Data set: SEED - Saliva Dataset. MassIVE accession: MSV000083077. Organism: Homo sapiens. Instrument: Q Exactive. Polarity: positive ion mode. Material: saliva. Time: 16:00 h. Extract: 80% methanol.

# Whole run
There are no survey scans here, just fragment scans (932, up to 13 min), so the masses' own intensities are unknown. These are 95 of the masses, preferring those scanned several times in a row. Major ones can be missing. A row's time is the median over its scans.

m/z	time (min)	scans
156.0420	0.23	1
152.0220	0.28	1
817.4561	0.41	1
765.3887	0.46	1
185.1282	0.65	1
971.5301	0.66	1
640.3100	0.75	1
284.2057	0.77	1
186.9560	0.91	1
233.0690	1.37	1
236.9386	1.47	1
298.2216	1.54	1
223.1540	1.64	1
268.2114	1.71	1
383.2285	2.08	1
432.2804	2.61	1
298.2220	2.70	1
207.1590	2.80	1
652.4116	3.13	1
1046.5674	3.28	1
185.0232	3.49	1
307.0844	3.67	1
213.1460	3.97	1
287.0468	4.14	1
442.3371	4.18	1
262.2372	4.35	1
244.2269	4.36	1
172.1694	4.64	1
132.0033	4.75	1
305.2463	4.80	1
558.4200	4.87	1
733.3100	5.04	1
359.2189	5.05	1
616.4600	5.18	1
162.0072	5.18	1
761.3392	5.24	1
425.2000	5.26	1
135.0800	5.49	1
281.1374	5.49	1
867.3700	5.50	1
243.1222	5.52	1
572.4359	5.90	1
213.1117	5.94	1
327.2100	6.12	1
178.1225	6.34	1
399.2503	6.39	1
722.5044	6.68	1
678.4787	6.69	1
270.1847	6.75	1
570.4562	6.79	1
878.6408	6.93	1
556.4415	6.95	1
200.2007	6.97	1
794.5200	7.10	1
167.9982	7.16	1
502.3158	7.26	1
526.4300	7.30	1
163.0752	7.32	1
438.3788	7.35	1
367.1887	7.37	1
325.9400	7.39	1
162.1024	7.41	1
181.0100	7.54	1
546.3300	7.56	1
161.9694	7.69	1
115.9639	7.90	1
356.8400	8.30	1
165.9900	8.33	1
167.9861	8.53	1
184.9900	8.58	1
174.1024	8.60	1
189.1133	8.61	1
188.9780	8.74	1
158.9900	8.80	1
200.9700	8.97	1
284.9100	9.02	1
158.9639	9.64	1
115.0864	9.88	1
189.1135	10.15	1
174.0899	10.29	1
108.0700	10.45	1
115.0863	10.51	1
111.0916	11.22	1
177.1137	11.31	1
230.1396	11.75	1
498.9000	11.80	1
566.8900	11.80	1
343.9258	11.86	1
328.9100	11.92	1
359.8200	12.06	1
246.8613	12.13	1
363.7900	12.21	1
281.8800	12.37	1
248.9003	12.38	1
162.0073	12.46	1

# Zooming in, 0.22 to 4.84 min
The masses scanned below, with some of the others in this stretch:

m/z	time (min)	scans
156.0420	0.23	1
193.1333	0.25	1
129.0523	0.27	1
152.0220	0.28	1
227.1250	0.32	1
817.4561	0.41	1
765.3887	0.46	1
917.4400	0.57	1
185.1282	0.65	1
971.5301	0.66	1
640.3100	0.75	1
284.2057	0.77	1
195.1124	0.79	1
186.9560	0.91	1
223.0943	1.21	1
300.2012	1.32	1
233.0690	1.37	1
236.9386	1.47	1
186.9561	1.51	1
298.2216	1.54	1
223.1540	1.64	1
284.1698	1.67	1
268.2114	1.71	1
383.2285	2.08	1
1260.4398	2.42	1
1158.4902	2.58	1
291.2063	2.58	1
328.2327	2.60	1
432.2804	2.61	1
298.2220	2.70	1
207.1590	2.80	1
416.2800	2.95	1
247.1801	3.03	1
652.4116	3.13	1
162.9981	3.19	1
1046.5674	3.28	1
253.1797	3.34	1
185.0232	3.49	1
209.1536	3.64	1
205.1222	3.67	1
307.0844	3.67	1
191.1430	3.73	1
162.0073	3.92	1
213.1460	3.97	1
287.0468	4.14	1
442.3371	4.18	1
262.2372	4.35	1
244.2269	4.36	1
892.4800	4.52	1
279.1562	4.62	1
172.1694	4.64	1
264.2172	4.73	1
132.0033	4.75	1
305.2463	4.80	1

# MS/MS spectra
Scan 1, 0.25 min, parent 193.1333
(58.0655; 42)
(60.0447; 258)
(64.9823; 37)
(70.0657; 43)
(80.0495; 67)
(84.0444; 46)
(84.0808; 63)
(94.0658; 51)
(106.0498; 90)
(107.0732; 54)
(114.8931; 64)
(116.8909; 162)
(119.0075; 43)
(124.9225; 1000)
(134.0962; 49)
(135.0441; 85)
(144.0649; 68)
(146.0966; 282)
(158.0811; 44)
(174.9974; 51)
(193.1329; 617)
Ion formula probably C11H17N2O+. The call may need more than this one scan.

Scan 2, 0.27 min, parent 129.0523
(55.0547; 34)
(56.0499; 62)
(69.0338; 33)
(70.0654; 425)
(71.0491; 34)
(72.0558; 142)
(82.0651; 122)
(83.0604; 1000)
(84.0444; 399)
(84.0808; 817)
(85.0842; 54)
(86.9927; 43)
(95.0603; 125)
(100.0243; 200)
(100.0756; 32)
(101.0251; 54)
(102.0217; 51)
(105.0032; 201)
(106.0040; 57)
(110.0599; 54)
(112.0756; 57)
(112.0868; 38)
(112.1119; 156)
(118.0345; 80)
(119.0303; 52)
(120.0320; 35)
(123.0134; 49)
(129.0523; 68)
Low-mass fragments fit 84.0444 C4H6NO+, 83.0604 C4H7N2+, 56.0499 C3H6N+. Often a marker: 84.0444 (glutamate or glutamine fragment); isomers are possible. No formula scored well. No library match.

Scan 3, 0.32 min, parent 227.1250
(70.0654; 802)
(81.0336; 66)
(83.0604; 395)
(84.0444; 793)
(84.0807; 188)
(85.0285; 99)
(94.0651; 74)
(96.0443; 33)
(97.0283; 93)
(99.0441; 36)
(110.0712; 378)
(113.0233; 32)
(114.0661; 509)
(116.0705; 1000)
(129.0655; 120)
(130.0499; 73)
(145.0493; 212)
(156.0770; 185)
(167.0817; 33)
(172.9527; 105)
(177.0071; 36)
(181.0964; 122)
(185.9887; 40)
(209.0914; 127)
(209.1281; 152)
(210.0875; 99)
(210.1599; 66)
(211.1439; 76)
Ion formula probably C8H15N6O2+. The call may need more than this one scan. (p = 0.72)

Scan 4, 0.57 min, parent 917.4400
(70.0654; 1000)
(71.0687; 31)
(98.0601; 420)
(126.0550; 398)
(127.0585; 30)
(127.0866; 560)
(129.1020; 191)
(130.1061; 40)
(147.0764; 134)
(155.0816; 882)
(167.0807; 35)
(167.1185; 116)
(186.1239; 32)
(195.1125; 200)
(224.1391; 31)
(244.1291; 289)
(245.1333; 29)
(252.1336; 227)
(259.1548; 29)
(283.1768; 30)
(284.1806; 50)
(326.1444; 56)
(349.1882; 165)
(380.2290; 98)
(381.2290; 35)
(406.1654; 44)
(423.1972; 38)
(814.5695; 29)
Fragments: 155.0816 C7H11N2O2+, 127.0866 C6H11N2O+, 98.0601 C5H8NO+, 70.0654 C4H8N+. Ion formula probably C40H61N12O13+. (p = 0.87) Class: Polypeptides.

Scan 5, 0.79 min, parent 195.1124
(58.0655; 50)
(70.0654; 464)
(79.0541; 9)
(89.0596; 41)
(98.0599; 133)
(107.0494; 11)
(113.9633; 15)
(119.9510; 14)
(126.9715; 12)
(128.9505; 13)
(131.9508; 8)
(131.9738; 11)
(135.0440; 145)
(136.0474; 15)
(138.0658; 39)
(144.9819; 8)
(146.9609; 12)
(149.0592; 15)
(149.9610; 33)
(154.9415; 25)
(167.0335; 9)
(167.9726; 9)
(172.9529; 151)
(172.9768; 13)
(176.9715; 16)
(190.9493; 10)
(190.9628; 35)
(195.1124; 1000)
Ion C10H15N2O2+, likely [M+H]+ of C10H14N2O2; structure open. A better scan would help confirm this. (p = 0.81).
Ranked candidates for C10H14N2O2 [M+H]+:
0.43 O=C1C2CCCN2C(=O)C2CCCN12
0.03 C=CCC1NC(=O)C2CCCN2C1=O
0.54 not listed

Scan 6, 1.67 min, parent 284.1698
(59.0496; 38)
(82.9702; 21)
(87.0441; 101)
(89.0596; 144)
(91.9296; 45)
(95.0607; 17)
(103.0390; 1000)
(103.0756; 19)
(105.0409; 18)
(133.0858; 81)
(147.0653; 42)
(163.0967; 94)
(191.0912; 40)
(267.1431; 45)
Assigned ions: 163.0967 C7H15O4+, 103.0390 C4H7O3+, 89.0596 C4H9O2+, 87.0441 C4H7O2+. Ion C11H26NO7+, likely [M+NH4]+ of C11H22O7; structure open. (p = 0.95)

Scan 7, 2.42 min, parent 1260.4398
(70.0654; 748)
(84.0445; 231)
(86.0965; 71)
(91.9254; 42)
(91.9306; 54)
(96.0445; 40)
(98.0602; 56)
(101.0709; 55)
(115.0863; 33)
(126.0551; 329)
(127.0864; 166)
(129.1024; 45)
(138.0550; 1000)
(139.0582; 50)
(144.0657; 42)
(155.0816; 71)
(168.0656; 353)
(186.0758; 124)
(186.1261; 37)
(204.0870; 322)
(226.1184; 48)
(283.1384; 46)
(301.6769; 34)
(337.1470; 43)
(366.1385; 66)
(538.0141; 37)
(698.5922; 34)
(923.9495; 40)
Low-mass fragments fit 101.0709 C4H9N2O+, 86.0965 C5H12N+, 84.0445 C4H6NO+, 70.0654 C4H8N+. Often a marker: 84.0445 (glutamate or glutamine fragment), 70.0654 (proline immonium); isomers are possible. No formula scored well. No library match.

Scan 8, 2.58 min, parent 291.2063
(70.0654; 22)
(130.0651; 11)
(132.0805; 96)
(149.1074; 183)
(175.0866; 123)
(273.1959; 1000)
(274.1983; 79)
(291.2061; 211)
Assigned product ions: 273.1959 C17H25N2O+, 175.0866 C10H11N2O+, 149.1074 C9H13N2+, 132.0805 C9H10N+. Ion C17H27N2O2+, likely [M+H]+ of C17H26N2O2; structure open. (p = 1.00) Class: Pyridines and derivatives.

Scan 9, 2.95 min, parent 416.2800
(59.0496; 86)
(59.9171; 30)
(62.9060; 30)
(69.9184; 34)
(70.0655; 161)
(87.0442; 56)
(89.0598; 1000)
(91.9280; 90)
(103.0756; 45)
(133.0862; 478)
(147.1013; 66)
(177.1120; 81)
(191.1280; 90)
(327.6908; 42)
Low-mass fragments fit 89.0598 C4H9O2+, 87.0442 C4H7O2+, 70.0655 C4H8N+, 59.0496 C3H7O+. Often a marker: 89.0598 (polyethylene glycol unit), 70.0655 (proline immonium); isomers are possible. No formula scored well. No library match.

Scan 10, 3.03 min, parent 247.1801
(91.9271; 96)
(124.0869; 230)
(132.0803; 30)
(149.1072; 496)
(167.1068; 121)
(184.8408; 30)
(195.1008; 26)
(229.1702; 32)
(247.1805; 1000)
Peaks explained: 229.1702 C15H21N2+, 149.1072 C9H13N2+, 132.0803 C9H10N+. Ion C15H23N2O+, likely [M+H]+ of C15H22N2O; structure open. (p = 0.96). Class: Pyridines and derivatives.
Ranked candidates for C15H22N2O [M+H]+:
0.44 CCCCCC(=O)N1CCCC1c1cccnc1
0.05 CC(C)CCC(=O)N1CCCC1c1cccnc1 (in silico)
0.51 not listed

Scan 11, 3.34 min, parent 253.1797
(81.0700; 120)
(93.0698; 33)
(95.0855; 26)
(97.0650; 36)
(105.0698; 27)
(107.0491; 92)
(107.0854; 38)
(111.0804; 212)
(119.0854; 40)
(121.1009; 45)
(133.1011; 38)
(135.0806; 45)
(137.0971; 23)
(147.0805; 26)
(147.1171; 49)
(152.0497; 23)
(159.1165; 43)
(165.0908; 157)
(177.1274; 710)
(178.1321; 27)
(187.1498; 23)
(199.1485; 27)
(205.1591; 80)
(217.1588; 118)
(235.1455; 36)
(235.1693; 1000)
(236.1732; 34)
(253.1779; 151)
Fragments: 235.1693 C15H23O2+, 217.1588 C15H21O+, 177.1274 C12H17O+, 165.0908 C10H13O2+, 111.0804 C7H11O+, 81.0700 C6H9+. Ion C15H25O3+, likely [M+H]+ of C15H24O3; structure open. (p = 0.96)

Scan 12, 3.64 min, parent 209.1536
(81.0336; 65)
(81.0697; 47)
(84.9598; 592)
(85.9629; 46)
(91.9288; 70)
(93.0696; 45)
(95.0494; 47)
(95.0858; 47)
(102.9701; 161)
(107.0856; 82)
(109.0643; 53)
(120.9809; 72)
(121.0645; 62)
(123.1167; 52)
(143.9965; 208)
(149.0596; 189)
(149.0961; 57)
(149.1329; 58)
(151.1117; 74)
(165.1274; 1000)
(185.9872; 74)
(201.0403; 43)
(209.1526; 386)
Fragments: 165.1274 C11H17O+, 151.1117 C10H15O+, 107.0856 C8H11+, 81.0336 C5H5O+. Composition C13H21O2+; not identified further.

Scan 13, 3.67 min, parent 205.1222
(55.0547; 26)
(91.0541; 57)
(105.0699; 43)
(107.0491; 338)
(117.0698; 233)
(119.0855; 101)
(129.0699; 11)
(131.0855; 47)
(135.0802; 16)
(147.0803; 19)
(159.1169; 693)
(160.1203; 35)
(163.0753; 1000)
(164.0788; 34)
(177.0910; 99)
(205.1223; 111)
Assigned product ions: 177.0910 C11H13O2+, 163.0753 C10H11O2+, 159.1169 C12H15+, 119.0855 C9H11+, 117.0698 C9H9+, 107.0491 C7H7O+. [M+H-H2O]+ of C13H18O3: 2-Hydroxyibuprofen, CC(C(=O)O)c1ccc(CC(C)(C)O)cc1. (p = 0.93). Class: Phenylpropanoic acids.
Ranked candidates for C13H18O3 [M+H-H2O]+:
0.93 2-Hydroxyibuprofen, CC(C(=O)O)c1ccc(CC(C)(C)O)cc1
0.03 1-Hydroxyibuprofen, CC(C(=O)O)c1ccc(C(O)C(C)C)cc1
0.04 not listed

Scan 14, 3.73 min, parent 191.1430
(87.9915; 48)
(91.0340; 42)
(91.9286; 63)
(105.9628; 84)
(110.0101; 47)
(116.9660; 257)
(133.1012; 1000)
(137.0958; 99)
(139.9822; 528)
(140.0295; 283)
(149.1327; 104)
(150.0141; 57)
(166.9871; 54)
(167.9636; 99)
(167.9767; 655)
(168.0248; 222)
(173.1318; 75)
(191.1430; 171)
Neutral losses: C2H2O to 149.1327. Fragments: 149.1327 C11H17+, 137.0958 C9H13O+, 133.1012 C10H13+. Ion C13H19O+, likely [M+H]+ of C13H18O; structure open. Much of the strong signal is not assigned to this ion.

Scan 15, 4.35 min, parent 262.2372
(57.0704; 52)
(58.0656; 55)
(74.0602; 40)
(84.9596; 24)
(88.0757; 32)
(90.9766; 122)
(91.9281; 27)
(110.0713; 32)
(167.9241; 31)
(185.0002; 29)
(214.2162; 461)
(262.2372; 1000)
Assigned ions: 214.2162 C13H28NO+, 88.0757 C4H10NO+, 74.0602 C3H8NO+, 58.0656 C3H8N+, 57.0704 C4H9+. Composition C14H32NO3+; not identified further. (p = 0.94).
Ranked candidates for C14H32NO3 [M]+:
0.15 CCCCCCCCCC[N+](O)(CCO)CCO (in silico)
0.85 not listed

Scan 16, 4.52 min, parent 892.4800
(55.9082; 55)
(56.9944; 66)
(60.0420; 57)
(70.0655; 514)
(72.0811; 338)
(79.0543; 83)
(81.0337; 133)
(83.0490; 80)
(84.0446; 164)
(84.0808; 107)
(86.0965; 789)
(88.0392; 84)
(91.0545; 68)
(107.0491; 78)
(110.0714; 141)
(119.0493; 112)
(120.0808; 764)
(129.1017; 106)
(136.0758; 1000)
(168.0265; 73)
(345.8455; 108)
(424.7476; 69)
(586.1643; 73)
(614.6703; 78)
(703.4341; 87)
Low-mass fragments fit 120.0808 C8H10N+, 86.0965 C5H12N+, 84.0446 C4H6NO+, 72.0811 C4H10N+, 70.0655 C4H8N+. Often a marker: 120.0808 (phenylalanine immonium), 86.0965 (leucine or isoleucine immonium), 84.0446 (glutamate or glutamine fragment); isomers are possible. No formula scored well. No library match.

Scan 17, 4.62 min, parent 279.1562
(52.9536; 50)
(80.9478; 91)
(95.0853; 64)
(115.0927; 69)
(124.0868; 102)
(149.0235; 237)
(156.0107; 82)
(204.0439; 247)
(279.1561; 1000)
Composition C14H24NaO4+; not identified further. Another ion of the same compound would help confirm this.

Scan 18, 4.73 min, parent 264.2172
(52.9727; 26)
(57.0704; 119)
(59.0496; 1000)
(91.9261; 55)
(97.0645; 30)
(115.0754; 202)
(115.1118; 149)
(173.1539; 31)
Fragment formulas: 115.0754 C6H11O2+, 59.0496 C3H7O+. Ion C13H30NO4+, likely [M+NH4]+ of C13H26O4; structure open. (p = 0.95)

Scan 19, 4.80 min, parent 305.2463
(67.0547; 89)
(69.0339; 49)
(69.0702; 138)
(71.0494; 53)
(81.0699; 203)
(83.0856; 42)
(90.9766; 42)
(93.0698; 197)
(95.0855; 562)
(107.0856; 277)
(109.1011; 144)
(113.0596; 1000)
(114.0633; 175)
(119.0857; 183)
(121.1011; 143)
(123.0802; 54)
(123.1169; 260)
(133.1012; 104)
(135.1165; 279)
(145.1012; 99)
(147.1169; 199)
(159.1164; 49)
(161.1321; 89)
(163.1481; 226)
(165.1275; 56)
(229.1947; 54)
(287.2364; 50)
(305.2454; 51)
Ion C20H33O2+, likely [M+H]+ of C20H32O2; structure open. (p = 0.72)

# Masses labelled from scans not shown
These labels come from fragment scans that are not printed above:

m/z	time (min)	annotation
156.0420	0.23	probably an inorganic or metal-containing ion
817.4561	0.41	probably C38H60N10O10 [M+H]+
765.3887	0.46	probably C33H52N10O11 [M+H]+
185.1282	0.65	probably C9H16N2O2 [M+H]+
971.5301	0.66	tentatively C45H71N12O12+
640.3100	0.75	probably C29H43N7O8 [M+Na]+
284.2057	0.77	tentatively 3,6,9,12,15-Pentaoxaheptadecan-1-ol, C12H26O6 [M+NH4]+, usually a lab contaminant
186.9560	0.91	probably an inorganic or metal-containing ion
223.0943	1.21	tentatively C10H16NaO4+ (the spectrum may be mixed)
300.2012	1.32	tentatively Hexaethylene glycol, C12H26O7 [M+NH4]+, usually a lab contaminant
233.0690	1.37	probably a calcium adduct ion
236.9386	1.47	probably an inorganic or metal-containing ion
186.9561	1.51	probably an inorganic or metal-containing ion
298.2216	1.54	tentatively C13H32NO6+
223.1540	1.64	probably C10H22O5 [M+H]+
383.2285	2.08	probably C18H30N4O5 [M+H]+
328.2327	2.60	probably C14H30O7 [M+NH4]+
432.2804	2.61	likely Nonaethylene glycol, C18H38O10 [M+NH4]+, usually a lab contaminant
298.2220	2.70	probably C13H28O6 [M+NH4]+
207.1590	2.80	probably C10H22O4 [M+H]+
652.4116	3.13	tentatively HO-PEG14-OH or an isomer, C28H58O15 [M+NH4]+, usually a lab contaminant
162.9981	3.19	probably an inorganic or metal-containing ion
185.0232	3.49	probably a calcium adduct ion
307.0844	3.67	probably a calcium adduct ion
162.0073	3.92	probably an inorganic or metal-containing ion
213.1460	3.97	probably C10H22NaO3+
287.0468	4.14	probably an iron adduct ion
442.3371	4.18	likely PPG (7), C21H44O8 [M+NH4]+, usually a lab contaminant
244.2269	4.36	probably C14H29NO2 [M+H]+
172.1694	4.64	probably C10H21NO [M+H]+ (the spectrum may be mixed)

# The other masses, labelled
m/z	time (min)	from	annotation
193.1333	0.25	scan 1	tentatively C11H17N2O+
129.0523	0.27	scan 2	unassigned
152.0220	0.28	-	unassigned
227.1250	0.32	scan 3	tentatively C8H15N6O2+
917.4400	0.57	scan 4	tentatively C40H61N12O13+
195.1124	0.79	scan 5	probably C10H14N2O2 [M+H]+
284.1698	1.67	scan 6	probably C11H22O7 [M+NH4]+
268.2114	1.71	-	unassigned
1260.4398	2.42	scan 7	unassigned
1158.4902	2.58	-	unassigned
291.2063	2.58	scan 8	probably C17H26N2O2 [M+H]+
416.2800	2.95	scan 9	unassigned
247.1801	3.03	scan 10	probably C15H22N2O [M+H]+
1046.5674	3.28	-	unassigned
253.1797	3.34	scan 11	probably C15H24O3 [M+H]+
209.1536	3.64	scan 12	probably C13H21O2+
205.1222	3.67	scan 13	2-Hydroxyibuprofen, C13H18O3 [M+H-H2O]+
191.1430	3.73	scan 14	probably C13H18O [M+H]+ (the spectrum may be mixed)
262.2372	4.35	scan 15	C14H32NO3+
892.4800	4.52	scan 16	unassigned
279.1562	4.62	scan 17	probably C14H24NaO4+
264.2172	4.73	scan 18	probably C13H26O4 [M+NH4]+
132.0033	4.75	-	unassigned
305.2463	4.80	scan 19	probably C20H32O2 [M+H]+